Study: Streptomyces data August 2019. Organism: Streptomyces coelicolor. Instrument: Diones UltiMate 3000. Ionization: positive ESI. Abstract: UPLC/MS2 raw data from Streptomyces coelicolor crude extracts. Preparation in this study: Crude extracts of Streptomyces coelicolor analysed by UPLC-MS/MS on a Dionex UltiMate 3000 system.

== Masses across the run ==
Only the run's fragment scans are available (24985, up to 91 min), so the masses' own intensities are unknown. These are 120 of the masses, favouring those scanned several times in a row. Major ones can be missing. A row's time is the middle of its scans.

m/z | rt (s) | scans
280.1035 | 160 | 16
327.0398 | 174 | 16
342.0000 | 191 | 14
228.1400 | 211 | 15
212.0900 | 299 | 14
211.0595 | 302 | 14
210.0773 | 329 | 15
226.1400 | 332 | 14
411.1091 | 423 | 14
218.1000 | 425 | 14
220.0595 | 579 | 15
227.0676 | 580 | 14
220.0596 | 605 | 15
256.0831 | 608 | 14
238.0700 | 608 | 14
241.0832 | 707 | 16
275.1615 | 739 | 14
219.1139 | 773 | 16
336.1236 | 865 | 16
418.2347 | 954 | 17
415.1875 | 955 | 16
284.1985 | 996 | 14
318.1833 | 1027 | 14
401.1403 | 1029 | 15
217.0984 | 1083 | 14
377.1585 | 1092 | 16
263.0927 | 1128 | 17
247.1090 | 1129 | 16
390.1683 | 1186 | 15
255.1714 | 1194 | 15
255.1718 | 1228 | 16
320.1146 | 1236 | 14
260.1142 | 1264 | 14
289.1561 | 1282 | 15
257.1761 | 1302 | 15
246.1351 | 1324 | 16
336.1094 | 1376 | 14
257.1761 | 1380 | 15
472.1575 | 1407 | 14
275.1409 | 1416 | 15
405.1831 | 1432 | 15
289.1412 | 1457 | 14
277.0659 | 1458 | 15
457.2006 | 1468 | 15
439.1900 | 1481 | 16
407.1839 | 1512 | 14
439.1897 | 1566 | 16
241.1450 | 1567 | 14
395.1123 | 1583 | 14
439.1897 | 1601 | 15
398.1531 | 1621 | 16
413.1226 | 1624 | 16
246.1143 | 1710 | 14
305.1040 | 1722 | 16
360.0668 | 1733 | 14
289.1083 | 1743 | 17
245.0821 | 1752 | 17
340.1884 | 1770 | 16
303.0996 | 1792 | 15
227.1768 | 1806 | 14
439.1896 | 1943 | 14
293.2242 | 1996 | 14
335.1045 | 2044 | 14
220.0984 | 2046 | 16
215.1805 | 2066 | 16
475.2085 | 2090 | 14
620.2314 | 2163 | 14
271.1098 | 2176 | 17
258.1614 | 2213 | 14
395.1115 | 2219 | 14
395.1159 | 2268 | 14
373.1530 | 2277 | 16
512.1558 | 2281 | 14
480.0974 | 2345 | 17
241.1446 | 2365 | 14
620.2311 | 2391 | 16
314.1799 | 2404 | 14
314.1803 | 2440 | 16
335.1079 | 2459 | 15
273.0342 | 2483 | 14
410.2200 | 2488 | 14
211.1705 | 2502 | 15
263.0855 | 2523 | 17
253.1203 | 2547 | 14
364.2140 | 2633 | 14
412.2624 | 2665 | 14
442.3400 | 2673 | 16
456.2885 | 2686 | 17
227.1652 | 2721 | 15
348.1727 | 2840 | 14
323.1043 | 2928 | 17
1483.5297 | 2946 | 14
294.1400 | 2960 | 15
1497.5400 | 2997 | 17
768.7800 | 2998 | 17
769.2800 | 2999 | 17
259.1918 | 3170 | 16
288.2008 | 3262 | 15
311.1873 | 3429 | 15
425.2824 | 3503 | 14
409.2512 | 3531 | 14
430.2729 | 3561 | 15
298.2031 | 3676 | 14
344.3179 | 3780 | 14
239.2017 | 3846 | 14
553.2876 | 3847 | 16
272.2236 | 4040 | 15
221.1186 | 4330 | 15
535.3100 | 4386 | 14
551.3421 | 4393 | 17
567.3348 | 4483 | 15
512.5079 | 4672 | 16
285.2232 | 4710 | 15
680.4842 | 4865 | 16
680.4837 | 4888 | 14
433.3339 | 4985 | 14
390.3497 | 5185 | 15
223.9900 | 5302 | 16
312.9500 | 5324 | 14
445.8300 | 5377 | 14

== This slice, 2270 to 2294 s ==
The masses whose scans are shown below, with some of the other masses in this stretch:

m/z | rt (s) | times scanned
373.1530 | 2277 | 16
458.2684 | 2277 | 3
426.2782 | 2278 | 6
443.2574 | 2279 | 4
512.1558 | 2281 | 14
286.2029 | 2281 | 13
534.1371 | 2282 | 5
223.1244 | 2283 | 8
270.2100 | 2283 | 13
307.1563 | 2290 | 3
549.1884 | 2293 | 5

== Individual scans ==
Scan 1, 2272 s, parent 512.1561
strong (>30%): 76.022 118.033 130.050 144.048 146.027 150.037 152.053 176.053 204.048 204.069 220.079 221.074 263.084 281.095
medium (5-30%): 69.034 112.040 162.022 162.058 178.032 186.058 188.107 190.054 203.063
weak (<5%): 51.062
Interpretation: Tentative composition C22H30N3O7S2+. Confidence 0.62.
Peak formulas, by exact mass:
  69.034 = C4H5O+
  76.022 = C2H6NS+
  112.040 = C5H6NO2+
  118.033 = C4H8NOS+
  130.050 = C5H8NO3+
  144.048 = C6H10NOS+
  146.027 = C5H8NO2S+
  150.037 = C8H8NS+
  152.053 = C8H10NS+
  162.022 = C5H8NO3S+
  162.058 = C6H12NO2S+
  176.053 = C10H10NS+
  178.032 = C9H8NOS+
  186.058 = C8H12NO2S+
  188.107 = C12H14NO+
  190.054 = C7H12NO3S+
  204.048 = C11H10NOS+
  204.069 = C8H14NO3S+
  220.079 = C12H14NOS+
  221.074 = C11H13N2OS+
  263.084 = C13H15N2O2S+

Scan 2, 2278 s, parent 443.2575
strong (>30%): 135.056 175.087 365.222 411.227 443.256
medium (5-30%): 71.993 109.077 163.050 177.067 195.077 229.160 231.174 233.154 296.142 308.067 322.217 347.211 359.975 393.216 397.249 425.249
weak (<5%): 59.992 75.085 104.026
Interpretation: Ion C25H35N2O5+, likely [M+H]+ of C25H34N2O5; structure open. Confidence 0.83.
Peak formulas, by exact mass:
  109.077 = C6H9N2+
  135.056 = C7H7N2O+
  163.050 = C8H7N2O2+
  175.087 = C10H11N2O+
  177.067 = C9H9N2O2+
  195.077 = C9H11N2O3+
  229.160 = C16H21O+
  231.174 = C16H23O+
  233.154 = C15H21O2+
  296.142 = C19H20O3+•
  322.217 = C22H28NO+
  347.211 = C20H29NO4+•
  365.222 = C23H29N2O2+
  397.249 = C24H33N2O3+
  411.227 = C24H31N2O4+
  443.256 = C25H35N2O5+ precursor

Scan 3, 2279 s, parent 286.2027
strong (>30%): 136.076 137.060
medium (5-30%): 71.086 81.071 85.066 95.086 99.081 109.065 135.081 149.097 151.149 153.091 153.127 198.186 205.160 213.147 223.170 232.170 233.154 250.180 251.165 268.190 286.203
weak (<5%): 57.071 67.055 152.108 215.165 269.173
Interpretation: Composition C15H28NO4+; not identified further. Confidence 1.00.
Peak formulas, by exact mass:
  71.086 = C5H11+
  81.071 = C6H9+
  85.066 = C5H9O+
  95.086 = C7H11+
  99.081 = C6H11O+
  109.065 = C7H9O+
  135.081 = C9H11O+
  136.076 = C8H10NO+
  137.060 = C8H9O2+
  149.097 = C10H13O+
  151.149 = C11H19+
  153.091 = C9H13O2+
  153.127 = C10H17O+
  198.186 = C12H24NO+
  205.160 = C14H21O+
  223.170 = C14H23O2+
  232.170 = C15H22NO+
  233.154 = C15H21O2+
  250.180 = C15H24NO2+
  251.165 = C15H23O3+
  268.190 = C15H26NO3+
  286.203 = C15H28NO4+ precursor

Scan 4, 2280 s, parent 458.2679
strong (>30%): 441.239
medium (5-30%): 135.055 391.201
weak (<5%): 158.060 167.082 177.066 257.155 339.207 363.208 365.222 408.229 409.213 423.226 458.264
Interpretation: Composition C25H36N3O5+; not identified further. Confidence 0.99.
Peak formulas, by exact mass:
  135.055 = C7H7N2O+
  363.208 = C23H27N2O2+
  391.201 = C24H27N2O3+
  409.213 = C24H29N2O4+
  441.239 = C25H33N2O5+
  458.264 = C25H36N3O5+ precursor

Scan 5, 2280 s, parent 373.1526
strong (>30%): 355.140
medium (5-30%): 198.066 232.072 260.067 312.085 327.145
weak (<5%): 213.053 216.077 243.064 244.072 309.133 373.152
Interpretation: Ion C18H21N4O5+, likely [M+H]+ of C18H20N4O5; structure open. Confidence 0.94. Likely class: Carboxylic acids and derivatives.
Peak formulas, by exact mass:
  198.066 = C11H8N3O+
  232.072 = C11H10N3O3+
  260.067 = C12H10N3O4+
  327.145 = C17H19N4O3+
  355.140 = C18H19N4O4+
  373.152 = C18H21N4O5+ precursor

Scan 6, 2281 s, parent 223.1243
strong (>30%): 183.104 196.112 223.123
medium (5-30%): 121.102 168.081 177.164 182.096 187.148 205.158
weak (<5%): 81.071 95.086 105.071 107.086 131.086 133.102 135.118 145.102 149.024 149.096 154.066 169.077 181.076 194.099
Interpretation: Ion C15H15N2+, likely [M+H]+ of C15H14N2; structure open. Confidence 0.97.
Peak formulas, by exact mass:
  168.081 = C12H10N+
  182.096 = C13H12N+
  183.104 = C13H13N+•
  196.112 = C14H14N+
  223.123 = C15H15N2+ precursor

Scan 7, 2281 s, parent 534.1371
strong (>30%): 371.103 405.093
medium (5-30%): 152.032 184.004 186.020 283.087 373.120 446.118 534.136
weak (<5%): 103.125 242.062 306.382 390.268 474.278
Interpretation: Ion C22H29N3NaO7S2+, likely [M+Na]+ of C22H29N3O7S2; structure open. Confidence 0.91. Likely class: Carboxylic acids and derivatives.
Peak formulas, by exact mass:
  373.120 = C17H22N2NaO4S+
  405.093 = C17H22N2NaO4S2+
  534.136 = C22H29N3NaO7S2+ precursor

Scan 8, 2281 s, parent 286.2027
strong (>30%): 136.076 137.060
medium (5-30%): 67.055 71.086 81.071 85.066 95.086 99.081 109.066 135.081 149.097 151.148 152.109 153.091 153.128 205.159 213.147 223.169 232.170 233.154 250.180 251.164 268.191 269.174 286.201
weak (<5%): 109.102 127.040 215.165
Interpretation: Composition C15H28NO4+; not identified further. Confidence 1.00.
Peak formulas, by exact mass:
  67.055 = C5H7+
  71.086 = C5H11+
  81.071 = C6H9+
  85.066 = C5H9O+
  95.086 = C7H11+
  99.081 = C6H11O+
  109.066 = C7H9O+
  135.081 = C9H11O+
  136.076 = C8H10NO+
  137.060 = C8H9O2+
  149.097 = C10H13O+
  151.148 = C11H19+
  153.091 = C9H13O2+
  153.128 = C10H17O+
  205.159 = C14H21O+
  223.169 = C14H23O2+
  232.170 = C15H22NO+
  233.154 = C15H21O2+
  250.180 = C15H24NO2+
  251.164 = C15H23O3+
  268.191 = C15H26NO3+
  269.174 = C15H25O4+
  286.201 = C15H28NO4+ precursor

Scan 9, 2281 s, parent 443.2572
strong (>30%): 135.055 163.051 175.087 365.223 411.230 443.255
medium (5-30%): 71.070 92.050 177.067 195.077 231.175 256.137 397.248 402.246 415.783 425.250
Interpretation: Ion C25H35N2O5+, likely [M+H]+ of C25H34N2O5; structure open. Confidence 0.84.
Peak formulas, by exact mass:
  92.050 = C6H6N+
  135.055 = C7H7N2O+
  163.051 = C8H7N2O2+
  175.087 = C10H11N2O+
  177.067 = C9H9N2O2+
  195.077 = C9H11N2O3+
  231.175 = C16H23O+
  365.223 = C23H29N2O2+
  397.248 = C24H33N2O3+
  411.230 = C24H31N2O4+
  443.255 = C25H35N2O5+ precursor

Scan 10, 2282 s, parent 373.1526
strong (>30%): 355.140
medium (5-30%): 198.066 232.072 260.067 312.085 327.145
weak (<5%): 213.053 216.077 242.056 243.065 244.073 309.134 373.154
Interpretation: Ion C18H21N4O5+, likely [M+H]+ of C18H20N4O5; structure open. Confidence 0.94. Likely class: Carboxylic acids and derivatives.
Peak formulas, by exact mass:
  198.066 = C11H8N3O+
  232.072 = C11H10N3O3+
  260.067 = C12H10N3O4+
  327.145 = C17H19N4O3+
  355.140 = C18H19N4O4+
  373.154 = C18H21N4O5+ precursor

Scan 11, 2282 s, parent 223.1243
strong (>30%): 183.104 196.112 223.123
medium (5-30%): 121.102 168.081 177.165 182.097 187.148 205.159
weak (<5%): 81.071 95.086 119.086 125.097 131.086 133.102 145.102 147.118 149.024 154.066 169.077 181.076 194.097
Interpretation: Ion C15H15N2+, likely [M+H]+ of C15H14N2; structure open. Confidence 0.97.
Peak formulas, by exact mass:
  168.081 = C12H10N+
  182.097 = C13H12N+
  183.104 = C13H13N+•
  196.112 = C14H14N+
  223.123 = C15H15N2+ precursor

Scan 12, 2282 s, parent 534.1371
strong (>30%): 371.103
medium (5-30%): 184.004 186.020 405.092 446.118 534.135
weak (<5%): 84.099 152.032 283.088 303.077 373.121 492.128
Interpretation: Ion C22H29N3NaO7S2+, likely [M+Na]+ of C22H29N3O7S2; structure open. Confidence 0.91. Likely class: Carboxylic acids and derivatives.
Peak formulas, by exact mass:
  405.092 = C17H22N2NaO4S2+
  534.135 = C22H29N3NaO7S2+ precursor

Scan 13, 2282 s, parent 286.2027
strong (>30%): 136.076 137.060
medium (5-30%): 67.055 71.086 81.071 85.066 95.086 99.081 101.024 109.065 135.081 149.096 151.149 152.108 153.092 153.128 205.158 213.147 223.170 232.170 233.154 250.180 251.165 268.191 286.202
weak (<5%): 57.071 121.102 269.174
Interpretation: Composition C15H28NO4+; not identified further. Confidence 1.00.
Peak formulas, by exact mass:
  67.055 = C5H7+
  71.086 = C5H11+
  81.071 = C6H9+
  85.066 = C5H9O+
  95.086 = C7H11+
  99.081 = C6H11O+
  101.024 = C4H5O3+
  109.065 = C7H9O+
  135.081 = C9H11O+
  136.076 = C8H10NO+
  137.060 = C8H9O2+
  149.096 = C10H13O+
  151.149 = C11H19+
  152.108 = C9H14NO+
  153.092 = C9H13O2+
  153.128 = C10H17O+
  223.170 = C14H23O2+
  232.170 = C15H22NO+
  233.154 = C15H21O2+
  250.180 = C15H24NO2+
  251.165 = C15H23O3+
  268.191 = C15H26NO3+
  286.202 = C15H28NO4+ precursor

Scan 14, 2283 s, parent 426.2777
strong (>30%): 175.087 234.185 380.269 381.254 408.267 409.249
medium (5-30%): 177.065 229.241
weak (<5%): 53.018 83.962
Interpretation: Composition C25H36N3O3+; not identified further. Confidence 1.00.
Peak formulas, by exact mass:
  175.087 = C10H11N2O+
  177.065 = C9H9N2O2+
  234.185 = C15H24NO+
  380.269 = C24H34N3O+
  381.254 = C24H33N2O2+
  408.267 = C25H34N3O2+
  409.249 = C25H33N2O3+

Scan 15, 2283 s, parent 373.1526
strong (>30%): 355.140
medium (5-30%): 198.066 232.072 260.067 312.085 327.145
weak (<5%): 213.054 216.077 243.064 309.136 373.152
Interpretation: Ion C18H21N4O5+, likely [M+H]+ of C18H20N4O5; structure open. Confidence 0.94. Likely class: Carboxylic acids and derivatives.
Peak formulas, by exact mass:
  198.066 = C11H8N3O+
  232.072 = C11H10N3O3+
  260.067 = C12H10N3O4+
  327.145 = C17H19N4O3+
  355.140 = C18H19N4O4+
  373.152 = C18H21N4O5+ precursor

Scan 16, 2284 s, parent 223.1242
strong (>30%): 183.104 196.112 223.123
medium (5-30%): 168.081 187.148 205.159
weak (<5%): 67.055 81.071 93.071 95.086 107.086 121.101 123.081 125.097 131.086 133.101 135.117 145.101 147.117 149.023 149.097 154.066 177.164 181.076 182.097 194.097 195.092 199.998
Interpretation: Ion C15H15N2+, likely [M+H]+ of C15H14N2; structure open. Confidence 0.97.
Peak formulas, by exact mass:
  168.081 = C12H10N+
  182.097 = C13H12N+
  183.104 = C13H13N+•
  196.112 = C14H14N+
  223.123 = C15H15N2+ precursor

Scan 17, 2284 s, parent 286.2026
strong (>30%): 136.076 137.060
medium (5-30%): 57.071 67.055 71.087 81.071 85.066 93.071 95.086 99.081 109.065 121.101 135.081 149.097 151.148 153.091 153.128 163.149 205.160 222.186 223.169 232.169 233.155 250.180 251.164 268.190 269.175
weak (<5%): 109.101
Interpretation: Composition C15H28NO4+; not identified further. Confidence 1.00.
Peak formulas, by exact mass:
  57.071 = C4H9+
  67.055 = C5H7+
  71.087 = C5H11+
  81.071 = C6H9+
  85.066 = C5H9O+
  93.071 = C7H9+
  95.086 = C7H11+
  99.081 = C6H11O+
  109.065 = C7H9O+
  109.101 = C8H13+
  121.101 = C9H13+
  135.081 = C9H11O+
  136.076 = C8H10NO+
  137.060 = C8H9O2+
  149.097 = C10H13O+
  151.148 = C11H19+
  153.091 = C9H13O2+
  153.128 = C10H17O+
  163.149 = C12H19+
  205.160 = C14H21O+
  222.186 = C14H24NO+
  223.169 = C14H23O2+
  233.155 = C15H21O2+
  250.180 = C15H24NO2+
  251.164 = C15H23O3+
  268.190 = C15H26NO3+
  269.175 = C15H25O4+

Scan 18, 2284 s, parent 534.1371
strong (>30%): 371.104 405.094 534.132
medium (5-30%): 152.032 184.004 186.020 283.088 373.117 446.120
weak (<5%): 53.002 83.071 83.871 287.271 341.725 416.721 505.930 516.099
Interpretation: Ion C22H29N3NaO7S2+, likely [M+Na]+ of C22H29N3O7S2; structure open. Confidence 0.89. Likely class: Carboxylic acids and derivatives.
Peak formulas, by exact mass:
  371.104 = C17H20N2NaO4S+
  534.132 = C22H29N3NaO7S2+ precursor

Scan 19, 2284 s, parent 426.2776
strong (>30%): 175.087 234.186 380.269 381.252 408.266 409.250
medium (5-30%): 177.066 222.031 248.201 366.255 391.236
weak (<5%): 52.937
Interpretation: Composition C25H36N3O3+; not identified further. Confidence 1.00.
Peak formulas, by exact mass:
  175.087 = C10H11N2O+
  177.066 = C9H9N2O2+
  234.186 = C15H24NO+
  248.201 = C16H26NO+
  366.255 = C23H32N3O+
  380.269 = C24H34N3O+
  408.266 = C25H34N3O2+
  409.250 = C25H33N2O3+

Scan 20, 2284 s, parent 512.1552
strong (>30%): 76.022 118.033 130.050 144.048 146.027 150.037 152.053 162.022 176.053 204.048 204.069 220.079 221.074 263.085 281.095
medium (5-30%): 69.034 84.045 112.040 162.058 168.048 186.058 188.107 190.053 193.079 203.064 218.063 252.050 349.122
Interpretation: Appears at about the same time as scan 7, and the two masses fit one molecule, C22H29N3O7S2, as [M+Na]+ there and [M+H]+ here. That would make the ion C22H30N3O7S2+.
Peak formulas, by exact mass:
  69.034 = C4H5O+
  76.022 = C2H6NS+
  84.045 = C4H6NO+
  112.040 = C5H6NO2+
  118.033 = C4H8NOS+
  130.050 = C5H8NO3+
  144.048 = C6H10NOS+
  146.027 = C5H8NO2S+
  150.037 = C8H8NS+
  152.053 = C8H10NS+
  162.022 = C5H8NO3S+
  162.058 = C6H12NO2S+
  168.048 = C8H10NOS+
  176.053 = C10H10NS+
  186.058 = C8H12NO2S+
  188.107 = C12H14NO+
  190.053 = C7H12NO3S+
  193.079 = C10H13N2S+
  203.064 = C11H11N2S+
  204.048 = C11H10NOS+
  204.069 = C8H14NO3S+
  218.063 = C12H12NOS+
  220.079 = C12H14NOS+
  221.074 = C11H13N2OS+
  349.122 = C17H21N2O4S+

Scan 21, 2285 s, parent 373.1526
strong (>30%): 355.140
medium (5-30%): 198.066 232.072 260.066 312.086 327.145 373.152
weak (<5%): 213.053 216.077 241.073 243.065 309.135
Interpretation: Ion C18H21N4O5+, likely [M+H]+ of C18H20N4O5; structure open. Confidence 0.94. Likely class: Carboxylic acids and derivatives.
Peak formulas, by exact mass:
  198.066 = C11H8N3O+
  232.072 = C11H10N3O3+
  260.066 = C12H10N3O4+
  327.145 = C17H19N4O3+
  355.140 = C18H19N4O4+
  373.152 = C18H21N4O5+ precursor

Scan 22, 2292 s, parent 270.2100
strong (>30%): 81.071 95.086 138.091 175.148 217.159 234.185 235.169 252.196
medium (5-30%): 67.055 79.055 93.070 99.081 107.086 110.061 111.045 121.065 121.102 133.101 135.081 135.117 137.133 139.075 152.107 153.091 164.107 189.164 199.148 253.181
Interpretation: Tentative composition C15H28NO3+. Confidence 0.80.
Peak formulas, by exact mass:
  67.055 = C5H7+
  79.055 = C6H7+
  81.071 = C6H9+
  93.070 = C7H9+
  95.086 = C7H11+
  99.081 = C6H11O+
  107.086 = C8H11+
  110.061 = C6H8NO+
  111.045 = C6H7O2+
  121.065 = C8H9O+
  121.102 = C9H13+
  133.101 = C10H13+
  135.081 = C9H11O+
  135.117 = C10H15+
  137.133 = C10H17+
  138.091 = C8H12NO+
  139.075 = C8H11O2+
  152.107 = C9H14NO+
  153.091 = C9H13O2+
  175.148 = C13H19+
  189.164 = C14H21+
  199.148 = C15H19+
  217.159 = C15H21O+
  234.185 = C15H24NO+
  235.169 = C15H23O2+
  252.196 = C15H26NO2+
  253.181 = C15H25O3+

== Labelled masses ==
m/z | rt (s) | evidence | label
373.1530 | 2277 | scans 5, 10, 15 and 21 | probably C18H20N4O5 [M+H]+
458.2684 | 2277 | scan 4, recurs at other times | C25H36N3O5+ (perhaps background, or a peak's tail)
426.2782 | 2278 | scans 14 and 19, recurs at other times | C25H36N3O3+ (perhaps background, or a peak's tail)
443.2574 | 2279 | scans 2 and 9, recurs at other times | probably C25H34N2O5 [M+H]+ (perhaps background, or a peak's tail)
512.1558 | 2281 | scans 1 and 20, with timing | probably [M+H]+ of the molecule that gives 534.1371 (C22H29N3O7S2)
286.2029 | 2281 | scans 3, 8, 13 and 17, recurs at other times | C15H28NO4+ (perhaps background, or a peak's tail)
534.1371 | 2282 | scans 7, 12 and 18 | probably C22H29N3O7S2 [M+Na]+
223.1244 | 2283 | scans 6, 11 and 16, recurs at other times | probably C15H14N2 [M+H]+ (perhaps background, or a peak's tail)
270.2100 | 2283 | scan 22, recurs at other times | tentatively C15H28NO3+ (perhaps background, or a peak's tail)
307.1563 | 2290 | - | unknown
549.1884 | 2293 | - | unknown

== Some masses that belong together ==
- At 2282 s, 2 masses probably come from one molecule, C22H29N3O7S2: 534.1371 [M+Na]+ and 512.1558 [M+H]+.